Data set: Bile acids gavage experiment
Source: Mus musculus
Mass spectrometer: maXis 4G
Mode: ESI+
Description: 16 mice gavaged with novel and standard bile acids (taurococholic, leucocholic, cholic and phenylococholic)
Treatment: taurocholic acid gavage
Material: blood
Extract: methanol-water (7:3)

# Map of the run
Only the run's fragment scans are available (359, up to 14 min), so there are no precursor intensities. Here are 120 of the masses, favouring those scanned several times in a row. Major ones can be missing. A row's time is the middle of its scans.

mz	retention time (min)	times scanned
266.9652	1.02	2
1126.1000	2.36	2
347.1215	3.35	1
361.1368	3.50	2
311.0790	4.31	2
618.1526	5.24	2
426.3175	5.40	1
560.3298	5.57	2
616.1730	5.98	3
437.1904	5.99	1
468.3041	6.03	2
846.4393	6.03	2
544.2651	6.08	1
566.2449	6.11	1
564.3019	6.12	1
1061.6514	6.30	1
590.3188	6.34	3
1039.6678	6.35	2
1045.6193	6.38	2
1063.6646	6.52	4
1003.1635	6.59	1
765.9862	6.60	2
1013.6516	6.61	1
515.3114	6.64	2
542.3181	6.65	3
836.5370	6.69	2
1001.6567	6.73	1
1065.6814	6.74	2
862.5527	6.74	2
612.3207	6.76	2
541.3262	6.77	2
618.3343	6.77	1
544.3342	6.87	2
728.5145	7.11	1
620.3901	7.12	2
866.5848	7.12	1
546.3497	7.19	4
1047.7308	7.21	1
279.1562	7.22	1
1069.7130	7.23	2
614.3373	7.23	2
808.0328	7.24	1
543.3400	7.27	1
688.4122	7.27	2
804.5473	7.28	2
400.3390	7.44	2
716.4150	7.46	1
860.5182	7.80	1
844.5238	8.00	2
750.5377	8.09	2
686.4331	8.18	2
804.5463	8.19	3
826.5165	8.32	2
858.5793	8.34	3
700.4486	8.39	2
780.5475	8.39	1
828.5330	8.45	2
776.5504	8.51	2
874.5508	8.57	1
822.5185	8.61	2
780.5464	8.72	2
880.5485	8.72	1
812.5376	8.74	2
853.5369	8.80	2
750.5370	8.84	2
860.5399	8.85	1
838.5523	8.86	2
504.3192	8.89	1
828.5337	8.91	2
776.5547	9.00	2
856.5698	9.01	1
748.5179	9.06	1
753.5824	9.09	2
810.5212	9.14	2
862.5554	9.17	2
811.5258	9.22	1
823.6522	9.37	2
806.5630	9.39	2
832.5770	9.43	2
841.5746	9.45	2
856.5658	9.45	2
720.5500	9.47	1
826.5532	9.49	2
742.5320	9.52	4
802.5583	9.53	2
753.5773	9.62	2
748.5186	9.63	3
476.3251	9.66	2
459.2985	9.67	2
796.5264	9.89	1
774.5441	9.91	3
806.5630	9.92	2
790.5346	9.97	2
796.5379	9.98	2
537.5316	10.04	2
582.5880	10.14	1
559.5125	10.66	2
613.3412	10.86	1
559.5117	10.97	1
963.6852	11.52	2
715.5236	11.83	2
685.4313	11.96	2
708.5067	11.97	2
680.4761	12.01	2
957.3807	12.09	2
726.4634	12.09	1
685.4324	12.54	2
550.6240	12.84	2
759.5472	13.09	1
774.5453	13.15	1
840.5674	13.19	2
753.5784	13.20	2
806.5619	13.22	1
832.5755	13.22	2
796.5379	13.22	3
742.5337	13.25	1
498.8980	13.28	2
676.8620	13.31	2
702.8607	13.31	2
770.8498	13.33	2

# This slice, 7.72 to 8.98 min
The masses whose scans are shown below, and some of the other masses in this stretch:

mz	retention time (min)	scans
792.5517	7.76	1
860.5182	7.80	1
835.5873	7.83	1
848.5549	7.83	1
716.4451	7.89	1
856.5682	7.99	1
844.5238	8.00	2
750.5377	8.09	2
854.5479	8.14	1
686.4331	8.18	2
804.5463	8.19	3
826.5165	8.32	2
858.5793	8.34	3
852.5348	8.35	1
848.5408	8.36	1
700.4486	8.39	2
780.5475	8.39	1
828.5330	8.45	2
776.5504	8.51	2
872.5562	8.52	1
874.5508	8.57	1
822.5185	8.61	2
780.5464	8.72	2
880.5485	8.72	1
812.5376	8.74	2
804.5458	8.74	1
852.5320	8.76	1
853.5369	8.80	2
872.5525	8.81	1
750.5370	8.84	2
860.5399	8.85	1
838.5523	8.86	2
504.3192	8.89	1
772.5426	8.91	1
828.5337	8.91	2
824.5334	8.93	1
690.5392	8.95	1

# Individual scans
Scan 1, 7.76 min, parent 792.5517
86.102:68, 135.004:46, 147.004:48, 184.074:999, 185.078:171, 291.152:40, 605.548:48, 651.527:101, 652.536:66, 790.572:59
Ion formula C45H79NO8P+; adduct and structure open. Estimated probability 0.95. Class: Glycerophospholipids.
Peak assignments: 605.548 C39H73O4+

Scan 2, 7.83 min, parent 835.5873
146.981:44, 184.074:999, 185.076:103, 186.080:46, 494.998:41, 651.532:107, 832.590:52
Ion formula probably C47H84N2O8P+. This scan alone may not settle the call. Estimated probability 0.53.

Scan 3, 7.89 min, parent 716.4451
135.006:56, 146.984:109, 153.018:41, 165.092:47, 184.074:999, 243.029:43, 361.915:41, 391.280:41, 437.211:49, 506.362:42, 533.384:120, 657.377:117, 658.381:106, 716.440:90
Ion formula probably C37H67NO10P+. This scan alone may not settle the call. Estimated probability 0.68.
Peak assignments: 658.381 C34H59O10P+•; 657.377 C34H58O10P+; 533.384 C32H53O6+; 506.362 C26H53NO6P+; 243.029 C13H7O5+; 165.092 C10H13O2+; 153.018 C7H5O4+; 146.984 C4H4O4P+

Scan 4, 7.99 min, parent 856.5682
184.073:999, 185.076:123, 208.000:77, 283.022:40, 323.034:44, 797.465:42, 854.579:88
Ion formula probably C46H83NO11P+. Estimated probability 0.64.
Peak assignments: 208.000 C5H7NO6P+

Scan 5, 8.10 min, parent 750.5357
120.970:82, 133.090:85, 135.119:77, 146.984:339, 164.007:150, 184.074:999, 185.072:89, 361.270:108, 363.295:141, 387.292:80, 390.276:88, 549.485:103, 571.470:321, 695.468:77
Ion formula probably C43H77NO7P+.
Peak assignments: 571.470 C37H63O4+; 390.276 C20H41NO4P+; 387.292 C25H39O3+; 363.295 C26H37N+•; 146.984 C4H4O4P+

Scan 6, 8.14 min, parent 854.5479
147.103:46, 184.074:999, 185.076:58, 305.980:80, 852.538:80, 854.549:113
C46H81NO11P+; most likely C46H80NO11P as [M+H]+. No structure assigned. Estimated probability 0.75. Class: Glycerophospholipids.

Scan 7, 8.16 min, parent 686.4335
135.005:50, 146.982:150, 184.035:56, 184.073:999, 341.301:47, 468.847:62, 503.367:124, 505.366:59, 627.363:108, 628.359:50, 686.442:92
Ion formula C34H66NNaO9P+; adduct and structure open. Estimated probability 0.97. Class: Glycerophospholipids.
Peak assignments: 686.442 precursor; 628.359 C30H56NNaO9P+; 627.363 C31H57NaO9P+; 503.367 C31H52O3P+; 146.982 C2H5NaO4P+; 135.005 C5H4NaO3+

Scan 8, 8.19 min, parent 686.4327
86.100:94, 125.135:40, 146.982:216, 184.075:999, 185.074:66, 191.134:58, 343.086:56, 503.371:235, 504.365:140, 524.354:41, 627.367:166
Ion formula C34H66NNaO9P+; adduct and structure open. Estimated probability 0.97. Class: Glycerophospholipids.
Peak assignments: 627.367 C31H57NaO9P+; 504.365 C28H51NNaO5+; 146.982 C2H5NaO4P+

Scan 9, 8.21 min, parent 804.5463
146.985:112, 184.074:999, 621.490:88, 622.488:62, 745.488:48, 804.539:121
[M+H]+ of PC 38:7, C46H78NO8P. Estimated probability 0.92.
Peak assignments: 146.985 C4H4O4P+

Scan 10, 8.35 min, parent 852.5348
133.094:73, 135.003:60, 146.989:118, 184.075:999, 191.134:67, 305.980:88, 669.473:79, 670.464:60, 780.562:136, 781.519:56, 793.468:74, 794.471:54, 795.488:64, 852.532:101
Ion formula probably C46H79NO11P+. Estimated probability 0.82. Class: Glycerophospholipids.
Peak assignments: 852.532 precursor; 795.488 C43H72O11P+; 793.468 C43H70O11P+

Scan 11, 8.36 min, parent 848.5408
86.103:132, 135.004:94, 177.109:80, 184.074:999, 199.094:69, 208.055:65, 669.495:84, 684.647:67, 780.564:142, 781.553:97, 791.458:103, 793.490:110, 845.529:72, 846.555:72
Tentatively the lipid PS 41:7 (C47H78NO10P, [M+H]+). Estimated probability 0.57.
Peak assignments: 793.490 C43H72NO10P+•

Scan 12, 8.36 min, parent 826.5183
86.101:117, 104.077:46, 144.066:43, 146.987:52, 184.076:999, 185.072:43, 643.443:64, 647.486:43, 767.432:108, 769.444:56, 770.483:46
C44H77NO11P+; most likely C44H76NO11P as [M+H]+. No structure assigned. Estimated probability 0.75. Class: Glycerophospholipids.
Ranked candidates for C44H76NO11P [M+H]+: CCCCCC=CCC=CCC=CCCCCC(=O)OCC(COP(=O)([O-])OCC[N+](C)(C)C)OC(=O)CC=CCC1C(O)CC(O)C1C=CC(O)CCCCC, p=0.04; CCCCCC=CCC=CCC=CCCCCC(=O)OC(COC(=O)CC=CCC1C(O)CC(O)C1C=CC(O)CCCCC)COP(=O)([O-])OCC[N+](C)(C)C, p=0.04; CCC=CCC=CCC=CCCCCCCCC(=O)OC(COC(=O)CC=CCC1C(O)CC(O)C1C=CC(O)CCCCC)COP(=O)([O-])OCC[N+](C)(C)C, p=0.04; CCC=CCC=CCC=CCCCCCCCC(=O)OCC(COP(=O)([O-])OCC[N+](C)(C)C)OC(=O)CC=CCC1C(O)CC(O)C1C=CC(O)CCCCC, p=0.03; other, p=0.85
Peak assignments: 144.066 C6H10NO3+

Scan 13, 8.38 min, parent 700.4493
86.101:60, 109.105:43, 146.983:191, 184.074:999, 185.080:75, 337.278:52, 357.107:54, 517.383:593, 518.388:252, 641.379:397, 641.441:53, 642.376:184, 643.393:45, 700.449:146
Ion formula C35H68NNaO9P+; adduct and structure open. Estimated probability 0.98. Class: Glycerophospholipids.
Peak assignments: 700.449 precursor; 643.393 C32H61NaO9P+; 642.376 C31H58NNaO9P+; 641.379 C32H59NaO9P+; 146.983 C2H5NaO4P+

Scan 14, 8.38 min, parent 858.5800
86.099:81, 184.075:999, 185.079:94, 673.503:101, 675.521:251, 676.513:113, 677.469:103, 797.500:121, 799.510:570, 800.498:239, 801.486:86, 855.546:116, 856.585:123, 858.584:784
C46H85NO11P+; most likely C46H84NO11P as [M+H]+. No structure assigned. Estimated probability 0.75. Class: Glycerophospholipids.
Ranked candidates for C46H84NO11P [M+H]+: CCCCCCCCCCCCCCCCCC(=O)OCC(COP(=O)([O-])OCC[N+](C)(C)C)OC(=O)CCCC=CCC1C2CC(OO2)C1C=CC(O)CCCCC, p=0.04; CCC=CCC(C=CC1C2CC(OO2)C1CC=CCCCC(=O)OC(COCCCCCCCCCCCCCCCCCC)COP(=O)([O-])OCC[N+](C)(C)C)OO, p=0.03; CCCCCCC=CCCCCCCCCCC(=O)OC(COC(=O)CCCCCCC1C(=O)CC(O)C1C=CC(O)CCCCC)COP(=O)([O-])OCC[N+](C)(C)C, p=0.03; other, p=0.90
Peak assignments: 858.584 precursor; 799.510 C43H76O11P+; 676.513 C40H70NO7+; 675.521 C41H71O7+

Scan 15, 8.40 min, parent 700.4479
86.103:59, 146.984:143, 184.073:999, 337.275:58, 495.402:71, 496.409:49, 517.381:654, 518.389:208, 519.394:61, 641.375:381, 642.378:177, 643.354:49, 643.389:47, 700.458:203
Ion formula C35H68NNaO9P+; adduct and structure open. Estimated probability 0.98. Class: Glycerophospholipids.
Peak assignments: 700.458 precursor; 337.275 C21H37O3+; 146.984 C4H4O4P+

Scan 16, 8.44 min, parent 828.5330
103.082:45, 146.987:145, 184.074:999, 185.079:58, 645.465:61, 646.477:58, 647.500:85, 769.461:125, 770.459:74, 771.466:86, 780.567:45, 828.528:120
Ion formula probably C44H79NO11P+. Estimated probability 0.59.
Ranked candidates for C44H78NO11P [M+H]+: CCCCCC=CCC1C(=CC2OC2CCCC(=O)OC(COC(=O)CCCCCCCCCCCCCCC)COP(=O)([O-])OCC[N+](C)(C)C)C(=O)CC1O, p=0.41; other, p=0.59
Peak assignments: 770.459 C40H69NO11P+; 769.461 C41H70O11P+; 645.465 C39H66O5P+

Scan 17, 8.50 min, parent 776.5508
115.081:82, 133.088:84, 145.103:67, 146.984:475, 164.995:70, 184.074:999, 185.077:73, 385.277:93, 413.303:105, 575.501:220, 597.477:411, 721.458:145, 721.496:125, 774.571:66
Ion formula probably C45H79NO7P+. Estimated probability 0.58.
Peak assignments: 575.501 C37H67O4+; 164.995 C4H6O5P+; 146.984 C4H4O4P+

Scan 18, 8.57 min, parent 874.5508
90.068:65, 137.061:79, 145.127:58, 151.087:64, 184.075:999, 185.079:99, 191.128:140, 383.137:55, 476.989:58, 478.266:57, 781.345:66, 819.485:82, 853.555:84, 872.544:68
Ion formula probably C47H82NNaO10P+. This ion alone may not settle the call. Estimated probability 0.75.
Peak assignments: 191.128 C9H19O4+

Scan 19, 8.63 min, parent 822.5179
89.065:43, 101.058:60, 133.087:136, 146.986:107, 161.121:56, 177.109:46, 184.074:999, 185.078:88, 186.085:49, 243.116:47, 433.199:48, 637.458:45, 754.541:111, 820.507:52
Tentatively the lipid PS 39:6 (C45H76NO10P, [M+H]+). This scan alone may not settle the call. Estimated probability 0.69.

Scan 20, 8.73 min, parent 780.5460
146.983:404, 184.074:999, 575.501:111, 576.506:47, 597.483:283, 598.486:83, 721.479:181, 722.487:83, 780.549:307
Ion formula probably C42H80NNaO8P+. Estimated probability 0.62. Class: Glycerophospholipids.
Peak assignments: 780.549 precursor; 721.479 C39H71NaO8P+; 146.983 C4H4O4P+

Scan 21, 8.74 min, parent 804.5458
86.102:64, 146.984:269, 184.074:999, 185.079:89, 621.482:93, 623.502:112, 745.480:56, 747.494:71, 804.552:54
Probably PC 38:7, C46H78NO8P, as [M+H]+. Estimated probability 0.89.
Peak assignments: 804.552 precursor; 747.494 C43H72O8P+; 745.480 C43H70O8P+; 146.984 C4H4O4P+

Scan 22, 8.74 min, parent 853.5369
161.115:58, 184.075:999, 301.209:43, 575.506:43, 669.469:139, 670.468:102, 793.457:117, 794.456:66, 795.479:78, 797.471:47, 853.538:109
Ion formula probably C46H79NO11P+. The selected precursor is its M+1 isotope peak. Estimated probability 0.75.

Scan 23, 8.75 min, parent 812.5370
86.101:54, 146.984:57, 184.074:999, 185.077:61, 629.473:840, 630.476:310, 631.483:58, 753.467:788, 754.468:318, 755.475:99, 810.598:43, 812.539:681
Ion formula probably C42H80NNaO10P+. Estimated probability 0.62. Class: Glycerophospholipids.
Peak assignments: 812.539 precursor; 753.467 C39H71NaO10P+; 146.984 C4H4O4P+

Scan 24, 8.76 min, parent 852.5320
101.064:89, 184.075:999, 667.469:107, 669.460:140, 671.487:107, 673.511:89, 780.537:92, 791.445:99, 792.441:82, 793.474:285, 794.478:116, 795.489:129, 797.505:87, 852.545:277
Ion formula probably C46H79NO11P+. Estimated probability 0.58.

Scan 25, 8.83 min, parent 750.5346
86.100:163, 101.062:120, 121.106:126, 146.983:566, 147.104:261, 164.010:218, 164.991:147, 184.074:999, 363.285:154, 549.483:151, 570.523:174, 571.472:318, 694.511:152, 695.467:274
Ion formula probably C43H77NO7P+. This scan alone may not settle the call. Estimated probability 0.73.
Peak assignments: 571.472 C37H63O4+; 164.010 C4H7NO4P+; 147.104 C10H13N+•; 146.983 C4H4O4P+

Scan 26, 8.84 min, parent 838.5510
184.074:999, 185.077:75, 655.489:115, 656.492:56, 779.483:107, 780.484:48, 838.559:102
Ion formula probably C46H81NO10P+. This scan alone may not settle the call. Estimated probability 0.73.
Peak assignments: 838.559 precursor; 780.484 C42H71NO10P+; 779.483 C43H72O10P+

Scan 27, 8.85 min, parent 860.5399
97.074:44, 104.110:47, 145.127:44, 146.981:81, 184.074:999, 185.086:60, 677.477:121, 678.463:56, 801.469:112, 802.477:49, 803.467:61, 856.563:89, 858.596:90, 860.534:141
Ion formula probably C48H79NO10P+. Estimated probability 0.75. Class: Glycerophospholipids.
Peak assignments: 801.469 C45H70O10P+

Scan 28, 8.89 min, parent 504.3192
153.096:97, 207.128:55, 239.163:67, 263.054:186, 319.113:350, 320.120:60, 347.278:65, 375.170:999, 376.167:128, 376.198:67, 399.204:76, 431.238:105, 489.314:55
Tentatively CC(C)(C)c1cc2c(c(C(C)(C)C)c1)OP(=O)(O)Oc1c(cc(C(C)(C)C)cc1C(C)(C)C)C2 (C29H43O4P, [M+NH4]+). This scan alone may not settle the call. Estimated probability 0.57.
Ranked candidates for C29H43O4P [M+NH4]+: CC(C)(C)c1cc2c(c(C(C)(C)C)c1)OP(=O)(O)Oc1c(cc(C(C)(C)C)cc1C(C)(C)C)C2, p=0.57; other, p=0.43
Peak assignments: 431.238 C25H36O4P+; 376.167 C20H27NO4P+; 375.170 C21H28O4P+

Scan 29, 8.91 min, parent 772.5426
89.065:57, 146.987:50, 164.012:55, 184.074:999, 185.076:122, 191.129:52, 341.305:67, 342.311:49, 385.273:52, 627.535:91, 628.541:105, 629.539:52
Probably PC 34:3;O, C42H78NO9P, as [M+H]+. Estimated probability 0.75.
Peak assignments: 628.541 C37H75NO4P+; 627.535 C41H71O4+; 341.305 C21H41O3+; 191.129 C9H19O4+

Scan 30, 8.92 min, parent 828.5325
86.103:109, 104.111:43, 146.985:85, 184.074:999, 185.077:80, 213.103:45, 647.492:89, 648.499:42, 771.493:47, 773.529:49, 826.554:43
Ion formula probably C44H79NO11P+. Estimated probability 0.75. Class: Glycerophospholipids.
Peak assignments: 773.529 C42H78O10P+; 146.985 C4H4O4P+

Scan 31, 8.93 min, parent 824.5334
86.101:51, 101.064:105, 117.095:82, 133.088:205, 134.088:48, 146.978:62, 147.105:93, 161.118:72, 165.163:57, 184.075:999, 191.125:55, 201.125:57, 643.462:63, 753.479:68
Ion formula probably C45H79NO10P+. This scan alone may not settle the call. Estimated probability 0.51.
Peak assignments: 165.163 C12H21+; 161.118 C8H17O3+

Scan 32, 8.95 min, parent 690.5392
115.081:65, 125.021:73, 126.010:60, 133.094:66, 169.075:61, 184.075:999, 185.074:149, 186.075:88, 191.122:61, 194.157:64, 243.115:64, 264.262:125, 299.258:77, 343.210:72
[M+H]+ of PC O-30:1, C38H76NO7P (rule-based lipid annotation).
Peak assignments: 299.258 C18H35O3+; 243.115 C12H20O3P+; 186.075 C8H12NO4+

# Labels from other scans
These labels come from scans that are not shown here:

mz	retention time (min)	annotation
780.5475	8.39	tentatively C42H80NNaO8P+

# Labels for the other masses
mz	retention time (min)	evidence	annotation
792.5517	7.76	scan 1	C45H79NO8P+
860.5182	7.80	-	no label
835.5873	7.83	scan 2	tentatively C47H84N2O8P+
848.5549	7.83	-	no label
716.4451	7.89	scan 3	tentatively C37H67NO10P+
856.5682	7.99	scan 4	tentatively C46H83NO11P+
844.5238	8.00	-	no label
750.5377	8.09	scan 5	tentatively C43H77NO7P+
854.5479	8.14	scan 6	probably C46H80NO11P [M+H]+
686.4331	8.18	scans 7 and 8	C34H66NNaO9P+
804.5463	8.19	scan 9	PC 38:7, C46H78NO8P [M+H]+
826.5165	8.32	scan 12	probably C44H76NO11P [M+H]+
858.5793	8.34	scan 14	probably C46H84NO11P [M+H]+
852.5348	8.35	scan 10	tentatively C46H79NO11P+
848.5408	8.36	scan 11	tentatively PS 41:7, C47H78NO10P [M+H]+
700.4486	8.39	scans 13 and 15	C35H68NNaO9P+
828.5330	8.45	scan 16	tentatively C44H79NO11P+
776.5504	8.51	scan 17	tentatively C45H79NO7P+
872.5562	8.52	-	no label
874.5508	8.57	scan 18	tentatively C47H82NNaO10P+
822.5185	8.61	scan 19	tentatively PS 39:6, C45H76NO10P [M+H]+
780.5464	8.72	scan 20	tentatively C42H80NNaO8P+
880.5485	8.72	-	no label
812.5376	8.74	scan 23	tentatively C42H80NNaO10P+
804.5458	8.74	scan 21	likely PC 38:7, C46H78NO8P [M+H]+
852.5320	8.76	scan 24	tentatively C46H79NO11P+
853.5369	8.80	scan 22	perhaps an isotope peak of C46H79NO11P+
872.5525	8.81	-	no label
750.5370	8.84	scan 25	tentatively C43H77NO7P+
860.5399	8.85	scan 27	tentatively C48H79NO10P+
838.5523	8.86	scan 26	tentatively C46H81NO10P+
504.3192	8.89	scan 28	tentatively CC(C)(C)c1cc2c(c(C(C)(C)C)c1)OP(=O)(O)Oc1c(cc(C(C)(C)C)cc1C(C)(C)C)C2, C29H43O4P [M+NH4]+, usually a lab contaminant
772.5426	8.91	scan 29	likely PC 34:3;O, C42H78NO9P [M+H]+
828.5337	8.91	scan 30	tentatively C44H79NO11P+
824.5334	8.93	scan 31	tentatively C45H79NO10P+
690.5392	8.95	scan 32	PC O-30:1, C38H76NO7P [M+H]+